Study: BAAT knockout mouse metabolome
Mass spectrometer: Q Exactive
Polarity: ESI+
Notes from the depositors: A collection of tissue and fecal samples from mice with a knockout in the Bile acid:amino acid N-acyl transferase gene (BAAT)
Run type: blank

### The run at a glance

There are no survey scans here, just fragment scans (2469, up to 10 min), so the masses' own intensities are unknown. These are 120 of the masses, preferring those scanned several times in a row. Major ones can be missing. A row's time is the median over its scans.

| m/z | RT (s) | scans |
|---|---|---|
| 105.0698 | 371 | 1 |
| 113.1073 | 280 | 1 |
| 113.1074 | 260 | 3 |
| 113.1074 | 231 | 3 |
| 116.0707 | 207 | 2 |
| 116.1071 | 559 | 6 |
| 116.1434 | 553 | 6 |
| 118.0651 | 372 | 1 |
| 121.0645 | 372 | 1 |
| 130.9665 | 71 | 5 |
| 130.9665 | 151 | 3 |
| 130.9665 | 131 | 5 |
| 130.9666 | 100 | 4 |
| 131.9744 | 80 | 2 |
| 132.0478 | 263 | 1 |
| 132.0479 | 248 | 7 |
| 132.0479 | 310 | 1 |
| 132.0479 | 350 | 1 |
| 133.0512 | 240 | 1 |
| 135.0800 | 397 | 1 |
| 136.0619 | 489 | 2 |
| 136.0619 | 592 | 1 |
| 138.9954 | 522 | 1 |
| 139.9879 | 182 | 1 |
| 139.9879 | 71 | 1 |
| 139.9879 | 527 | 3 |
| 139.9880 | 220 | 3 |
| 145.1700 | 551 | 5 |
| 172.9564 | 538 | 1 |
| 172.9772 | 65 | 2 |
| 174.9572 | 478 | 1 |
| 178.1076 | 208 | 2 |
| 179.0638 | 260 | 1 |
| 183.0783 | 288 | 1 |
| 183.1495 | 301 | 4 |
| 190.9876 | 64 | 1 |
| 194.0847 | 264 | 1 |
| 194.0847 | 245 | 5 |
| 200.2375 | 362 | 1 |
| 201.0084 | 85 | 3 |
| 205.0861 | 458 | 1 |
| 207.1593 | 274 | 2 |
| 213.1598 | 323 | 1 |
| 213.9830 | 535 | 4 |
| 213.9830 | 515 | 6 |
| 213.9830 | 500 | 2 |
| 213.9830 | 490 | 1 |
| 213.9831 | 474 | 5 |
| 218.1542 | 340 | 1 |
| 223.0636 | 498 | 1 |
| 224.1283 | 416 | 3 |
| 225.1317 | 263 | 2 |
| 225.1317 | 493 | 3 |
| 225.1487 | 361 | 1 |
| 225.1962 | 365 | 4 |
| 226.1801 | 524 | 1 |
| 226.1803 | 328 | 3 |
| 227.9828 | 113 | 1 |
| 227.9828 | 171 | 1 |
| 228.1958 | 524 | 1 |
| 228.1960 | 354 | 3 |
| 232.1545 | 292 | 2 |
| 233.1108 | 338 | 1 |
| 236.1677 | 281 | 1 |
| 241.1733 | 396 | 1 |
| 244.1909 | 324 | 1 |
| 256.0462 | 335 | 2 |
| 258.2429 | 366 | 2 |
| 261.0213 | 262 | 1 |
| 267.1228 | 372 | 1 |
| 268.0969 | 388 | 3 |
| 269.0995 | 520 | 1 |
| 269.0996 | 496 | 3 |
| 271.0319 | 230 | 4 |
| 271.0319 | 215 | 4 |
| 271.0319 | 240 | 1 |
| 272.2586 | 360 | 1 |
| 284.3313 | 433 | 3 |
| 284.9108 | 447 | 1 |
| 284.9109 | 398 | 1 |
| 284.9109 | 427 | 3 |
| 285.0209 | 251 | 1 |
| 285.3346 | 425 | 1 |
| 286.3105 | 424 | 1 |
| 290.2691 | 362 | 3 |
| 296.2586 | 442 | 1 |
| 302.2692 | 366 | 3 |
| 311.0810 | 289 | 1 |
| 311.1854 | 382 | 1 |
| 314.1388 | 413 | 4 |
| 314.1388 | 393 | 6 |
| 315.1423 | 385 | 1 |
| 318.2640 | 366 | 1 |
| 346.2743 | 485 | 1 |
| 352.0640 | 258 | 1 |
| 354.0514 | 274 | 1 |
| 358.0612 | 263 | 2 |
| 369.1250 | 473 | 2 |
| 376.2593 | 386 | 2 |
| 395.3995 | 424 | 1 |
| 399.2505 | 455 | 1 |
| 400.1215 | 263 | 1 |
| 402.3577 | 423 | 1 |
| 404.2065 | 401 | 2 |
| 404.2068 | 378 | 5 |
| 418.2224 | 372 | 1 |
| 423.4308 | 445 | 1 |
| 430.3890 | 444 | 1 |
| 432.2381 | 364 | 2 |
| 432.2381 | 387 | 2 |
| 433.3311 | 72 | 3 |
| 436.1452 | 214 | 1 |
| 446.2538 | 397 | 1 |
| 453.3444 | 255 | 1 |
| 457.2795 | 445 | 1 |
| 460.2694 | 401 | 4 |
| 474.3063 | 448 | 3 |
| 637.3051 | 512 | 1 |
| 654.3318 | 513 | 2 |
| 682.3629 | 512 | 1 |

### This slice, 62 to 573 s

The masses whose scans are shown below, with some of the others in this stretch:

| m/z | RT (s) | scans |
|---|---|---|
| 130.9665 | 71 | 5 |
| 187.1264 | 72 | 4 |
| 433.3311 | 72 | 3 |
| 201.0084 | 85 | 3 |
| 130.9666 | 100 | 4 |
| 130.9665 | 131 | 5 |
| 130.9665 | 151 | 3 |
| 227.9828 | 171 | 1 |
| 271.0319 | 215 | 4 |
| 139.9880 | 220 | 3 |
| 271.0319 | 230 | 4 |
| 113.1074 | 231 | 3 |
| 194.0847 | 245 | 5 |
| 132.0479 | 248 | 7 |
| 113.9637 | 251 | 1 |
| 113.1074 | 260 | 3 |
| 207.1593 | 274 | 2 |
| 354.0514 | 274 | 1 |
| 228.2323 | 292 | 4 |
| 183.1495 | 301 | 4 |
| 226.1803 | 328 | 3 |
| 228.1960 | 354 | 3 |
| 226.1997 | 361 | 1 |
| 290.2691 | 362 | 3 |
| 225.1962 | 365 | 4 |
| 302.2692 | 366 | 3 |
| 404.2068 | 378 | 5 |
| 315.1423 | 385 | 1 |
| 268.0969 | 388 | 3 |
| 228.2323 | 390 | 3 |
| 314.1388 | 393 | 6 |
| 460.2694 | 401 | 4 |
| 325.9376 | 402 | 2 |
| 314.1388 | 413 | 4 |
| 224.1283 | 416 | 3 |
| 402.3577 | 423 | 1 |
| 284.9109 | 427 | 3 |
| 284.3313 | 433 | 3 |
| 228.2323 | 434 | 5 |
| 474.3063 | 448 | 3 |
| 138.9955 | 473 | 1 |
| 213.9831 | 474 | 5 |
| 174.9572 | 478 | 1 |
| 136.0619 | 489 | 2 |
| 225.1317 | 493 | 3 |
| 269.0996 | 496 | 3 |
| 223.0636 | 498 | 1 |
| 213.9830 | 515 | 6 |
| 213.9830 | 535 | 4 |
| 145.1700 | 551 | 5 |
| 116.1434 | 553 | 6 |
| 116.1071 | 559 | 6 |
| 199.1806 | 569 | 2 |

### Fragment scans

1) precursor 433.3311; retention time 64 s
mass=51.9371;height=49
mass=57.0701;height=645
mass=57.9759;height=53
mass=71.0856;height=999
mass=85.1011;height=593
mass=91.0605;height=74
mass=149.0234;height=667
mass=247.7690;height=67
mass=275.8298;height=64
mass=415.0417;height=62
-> Likely formula C27H44O4 ([M+H]+, ion C27H45O4+). Estimated probability 0.91. Class: Benzene and substituted derivatives.
Peaks: 57.0701 C4H9+; 71.0856 C5H11+; 85.1011 C6H13+; 149.0234 C8H5O3+
Chance of each structure for C27H44O4 [M+H]+: 0.14 CC(C)CCCCCCCOC(=O)c1ccccc1C(=O)OCCCCCCC(C)C; 0.09 2-O-decyl 1-O-nonyl benzene-1,2-dicarboxylate, CCCCCCCCCCOC(=O)c1ccccc1C(=O)OCCCCCCCCC; 0.77 none of these

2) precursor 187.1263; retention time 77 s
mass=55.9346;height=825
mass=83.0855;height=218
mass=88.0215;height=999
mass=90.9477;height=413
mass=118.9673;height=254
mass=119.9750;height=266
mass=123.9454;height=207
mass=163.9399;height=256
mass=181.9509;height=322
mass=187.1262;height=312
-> Composition C9H19N2S+; not identified further. A better scan would help confirm this. Much of the strong signal is not assigned to this ion.

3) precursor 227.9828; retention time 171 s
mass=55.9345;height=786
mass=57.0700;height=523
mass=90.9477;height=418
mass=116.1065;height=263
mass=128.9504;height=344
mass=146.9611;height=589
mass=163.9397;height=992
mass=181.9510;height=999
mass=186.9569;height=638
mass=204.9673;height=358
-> Reads as inorganic or metal-containing ion. Estimated probability 0.80.

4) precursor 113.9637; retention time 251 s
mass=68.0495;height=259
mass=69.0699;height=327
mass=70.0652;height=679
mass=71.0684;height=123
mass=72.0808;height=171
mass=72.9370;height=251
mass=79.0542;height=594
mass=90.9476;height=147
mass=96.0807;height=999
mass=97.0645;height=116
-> Likely iron adduct ion: FeC2H4NO+. A better scan would help confirm this. Estimated probability 0.95.

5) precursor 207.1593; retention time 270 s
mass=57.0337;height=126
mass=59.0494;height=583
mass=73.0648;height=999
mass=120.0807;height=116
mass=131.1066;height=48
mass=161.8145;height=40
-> Formula candidates: C10H23O4+ 0.83. Top candidate: [M+H]+ of C10H22O4. If C10H23O4+: fragments: 131.1066 C7H15O2+, 73.0648 C4H9O+, 59.0494 C3H7O+, 57.0337 C3H5O+.

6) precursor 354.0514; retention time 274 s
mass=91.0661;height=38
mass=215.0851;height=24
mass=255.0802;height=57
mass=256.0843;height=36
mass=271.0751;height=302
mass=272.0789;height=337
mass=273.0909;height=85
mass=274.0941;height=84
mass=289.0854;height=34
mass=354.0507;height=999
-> Neutral losses: SO3 to 274.0941.

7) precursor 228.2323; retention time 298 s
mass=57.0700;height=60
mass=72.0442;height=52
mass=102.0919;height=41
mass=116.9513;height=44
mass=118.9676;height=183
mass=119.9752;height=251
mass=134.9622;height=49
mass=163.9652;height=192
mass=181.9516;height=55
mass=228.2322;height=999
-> Reads as inorganic or metal-containing ion. Estimated probability 0.80.

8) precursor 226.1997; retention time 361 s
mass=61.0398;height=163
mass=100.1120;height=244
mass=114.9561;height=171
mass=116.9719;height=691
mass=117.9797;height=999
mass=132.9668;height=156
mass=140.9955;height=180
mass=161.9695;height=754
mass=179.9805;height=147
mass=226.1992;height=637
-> Best ion formula, uncertain: C13H25N2O+. What was isolated is the M+1 isotope of that ion.

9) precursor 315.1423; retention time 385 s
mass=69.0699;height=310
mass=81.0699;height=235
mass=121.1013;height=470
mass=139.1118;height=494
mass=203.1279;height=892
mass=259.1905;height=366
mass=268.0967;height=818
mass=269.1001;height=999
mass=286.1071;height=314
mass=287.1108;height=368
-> Composition C18H20NO4+; not identified further. What was isolated is the M+1 isotope of that ion. Estimated probability 0.96.

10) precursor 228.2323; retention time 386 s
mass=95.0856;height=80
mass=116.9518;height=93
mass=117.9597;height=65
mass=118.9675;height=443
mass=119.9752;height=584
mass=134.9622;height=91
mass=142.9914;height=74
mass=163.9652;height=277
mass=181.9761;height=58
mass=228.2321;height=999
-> Reads as inorganic or metal-containing ion. Estimated probability 0.80.

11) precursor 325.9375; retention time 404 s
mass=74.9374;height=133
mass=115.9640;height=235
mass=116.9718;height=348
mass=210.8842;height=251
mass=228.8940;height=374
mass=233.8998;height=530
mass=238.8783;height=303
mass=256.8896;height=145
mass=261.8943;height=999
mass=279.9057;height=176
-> Reads as inorganic or metal-containing ion. Estimated probability 0.80.

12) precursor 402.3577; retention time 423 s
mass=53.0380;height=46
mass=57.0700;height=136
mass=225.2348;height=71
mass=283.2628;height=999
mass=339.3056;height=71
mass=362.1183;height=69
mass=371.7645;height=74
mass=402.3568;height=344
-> Composition C23H48NO4+; not identified further. A better scan would help confirm this. Estimated probability 0.97.
Peaks: 53.0380 C4H5+; 57.0700 C4H9+; 283.2628 C18H35O2+ (loss of C5H13NO2); 402.3568 C23H48NO4+ precursor
Chance of each structure for C23H48NO4 [M]+: 0.33 2-hexadecanoyloxyethyl-bis(2-hydroxyethyl)-methylazanium, CCCCCCCCCCCCCCCC(=O)OCC[N+](C)(CCO)CCO; 0.67 none of these

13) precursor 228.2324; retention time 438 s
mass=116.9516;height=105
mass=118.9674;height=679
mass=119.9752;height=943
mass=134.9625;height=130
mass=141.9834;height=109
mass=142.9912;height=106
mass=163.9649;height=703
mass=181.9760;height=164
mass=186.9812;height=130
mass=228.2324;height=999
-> Reads as inorganic or metal-containing ion. Estimated probability 0.80.

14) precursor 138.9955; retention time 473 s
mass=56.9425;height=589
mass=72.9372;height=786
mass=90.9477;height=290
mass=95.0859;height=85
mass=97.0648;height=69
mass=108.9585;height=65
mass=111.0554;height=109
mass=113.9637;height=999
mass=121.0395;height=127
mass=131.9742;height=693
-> Reads as inorganic or metal-containing ion. Estimated probability 0.80.

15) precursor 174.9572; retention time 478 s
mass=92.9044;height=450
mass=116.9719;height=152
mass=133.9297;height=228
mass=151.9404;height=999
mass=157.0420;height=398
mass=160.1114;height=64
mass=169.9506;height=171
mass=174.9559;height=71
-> Reads as inorganic or metal-containing ion. Estimated probability 0.80.

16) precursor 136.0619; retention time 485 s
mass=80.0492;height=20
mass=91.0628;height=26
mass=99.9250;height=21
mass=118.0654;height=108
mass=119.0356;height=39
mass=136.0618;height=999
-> Composition C5H6N5+; not identified further.

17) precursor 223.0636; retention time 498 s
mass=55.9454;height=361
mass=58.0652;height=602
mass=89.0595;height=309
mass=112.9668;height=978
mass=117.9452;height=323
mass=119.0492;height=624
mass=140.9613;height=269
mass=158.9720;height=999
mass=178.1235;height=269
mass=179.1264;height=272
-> By mass alone: 89.0595 C4H9O2+, 58.0652 C3H8N+.

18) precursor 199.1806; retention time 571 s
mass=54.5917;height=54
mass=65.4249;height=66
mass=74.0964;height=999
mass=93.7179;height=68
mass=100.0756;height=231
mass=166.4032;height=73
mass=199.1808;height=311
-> Likely formula C11H22N2O ([M+H]+, ion C11H23N2O+). Estimated probability 0.89. Class: Organic carbonic acids and derivatives.
Peaks: 74.0964 C4H12N+ (loss of C7H11NO); 100.0756 C5H10NO+ (loss of C6H13N); 199.1808 C11H23N2O+ precursor
Chance of each structure for C11H22N2O [M+H]+: 0.17 3-cyclohexyl-1,1-diethylurea, CCN(CC)C(=O)NC1CCCCC1; 0.83 none of these

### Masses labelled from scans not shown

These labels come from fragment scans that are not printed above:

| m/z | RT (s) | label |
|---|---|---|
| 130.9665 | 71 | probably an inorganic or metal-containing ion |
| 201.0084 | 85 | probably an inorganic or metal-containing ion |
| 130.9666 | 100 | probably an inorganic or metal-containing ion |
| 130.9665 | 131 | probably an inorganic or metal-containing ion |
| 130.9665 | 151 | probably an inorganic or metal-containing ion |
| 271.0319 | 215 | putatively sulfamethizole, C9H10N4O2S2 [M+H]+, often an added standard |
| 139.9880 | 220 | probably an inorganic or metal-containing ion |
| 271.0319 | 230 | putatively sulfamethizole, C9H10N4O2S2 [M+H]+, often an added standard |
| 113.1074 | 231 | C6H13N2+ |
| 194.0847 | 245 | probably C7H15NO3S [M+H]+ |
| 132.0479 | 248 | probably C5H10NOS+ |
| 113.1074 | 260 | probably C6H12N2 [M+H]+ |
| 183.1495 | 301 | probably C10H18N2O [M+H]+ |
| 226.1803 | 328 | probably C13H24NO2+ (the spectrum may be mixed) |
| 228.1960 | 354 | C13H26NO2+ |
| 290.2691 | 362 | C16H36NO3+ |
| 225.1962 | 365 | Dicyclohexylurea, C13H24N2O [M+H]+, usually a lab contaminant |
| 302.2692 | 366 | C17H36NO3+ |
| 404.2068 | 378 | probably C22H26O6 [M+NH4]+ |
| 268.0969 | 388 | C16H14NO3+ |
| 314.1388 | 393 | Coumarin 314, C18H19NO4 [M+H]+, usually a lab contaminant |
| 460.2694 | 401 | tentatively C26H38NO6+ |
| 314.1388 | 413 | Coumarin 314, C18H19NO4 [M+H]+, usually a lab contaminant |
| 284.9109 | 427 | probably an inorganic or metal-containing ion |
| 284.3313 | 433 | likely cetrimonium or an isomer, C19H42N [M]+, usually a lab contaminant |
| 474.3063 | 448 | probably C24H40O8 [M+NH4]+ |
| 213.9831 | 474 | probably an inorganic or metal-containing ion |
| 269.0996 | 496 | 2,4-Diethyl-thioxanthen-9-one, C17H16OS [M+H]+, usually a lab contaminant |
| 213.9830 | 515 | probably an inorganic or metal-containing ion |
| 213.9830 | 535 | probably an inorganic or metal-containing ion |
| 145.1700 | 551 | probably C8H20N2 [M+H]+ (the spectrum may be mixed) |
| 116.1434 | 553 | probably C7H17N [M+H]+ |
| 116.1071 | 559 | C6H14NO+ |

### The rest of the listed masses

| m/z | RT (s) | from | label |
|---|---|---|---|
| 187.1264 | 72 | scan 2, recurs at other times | probably C9H19N2S+ (the spectrum may be mixed) (perhaps background, or a peak's tail) |
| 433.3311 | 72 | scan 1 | probably C27H44O4 [M+H]+ |
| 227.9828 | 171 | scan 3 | probably an inorganic or metal-containing ion |
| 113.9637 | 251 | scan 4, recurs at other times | probably an iron adduct ion (perhaps background, or a peak's tail) |
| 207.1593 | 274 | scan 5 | not assigned |
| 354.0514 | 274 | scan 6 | not assigned |
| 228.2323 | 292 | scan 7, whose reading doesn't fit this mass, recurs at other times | not assigned (perhaps background, or a peak's tail) |
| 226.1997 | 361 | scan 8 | perhaps an isotope peak of C13H25N2O+ |
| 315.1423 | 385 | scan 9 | perhaps an isotope peak of C18H20NO4+ |
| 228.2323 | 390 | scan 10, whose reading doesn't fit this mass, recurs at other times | not assigned (perhaps background, or a peak's tail) |
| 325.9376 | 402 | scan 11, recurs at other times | probably an inorganic or metal-containing ion (perhaps background, or a peak's tail) |
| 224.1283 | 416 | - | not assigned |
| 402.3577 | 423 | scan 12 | probably C23H48NO4+ |
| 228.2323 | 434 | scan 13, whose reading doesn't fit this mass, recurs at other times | not assigned (perhaps background, or a peak's tail) |
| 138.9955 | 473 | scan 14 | probably an inorganic or metal-containing ion |
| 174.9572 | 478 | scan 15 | probably an inorganic or metal-containing ion |
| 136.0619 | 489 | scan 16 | probably C5H6N5+ |
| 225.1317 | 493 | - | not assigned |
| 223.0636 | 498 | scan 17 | not assigned |
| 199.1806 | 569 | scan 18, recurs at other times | probably C11H22N2O [M+H]+ (perhaps background, or a peak's tail) |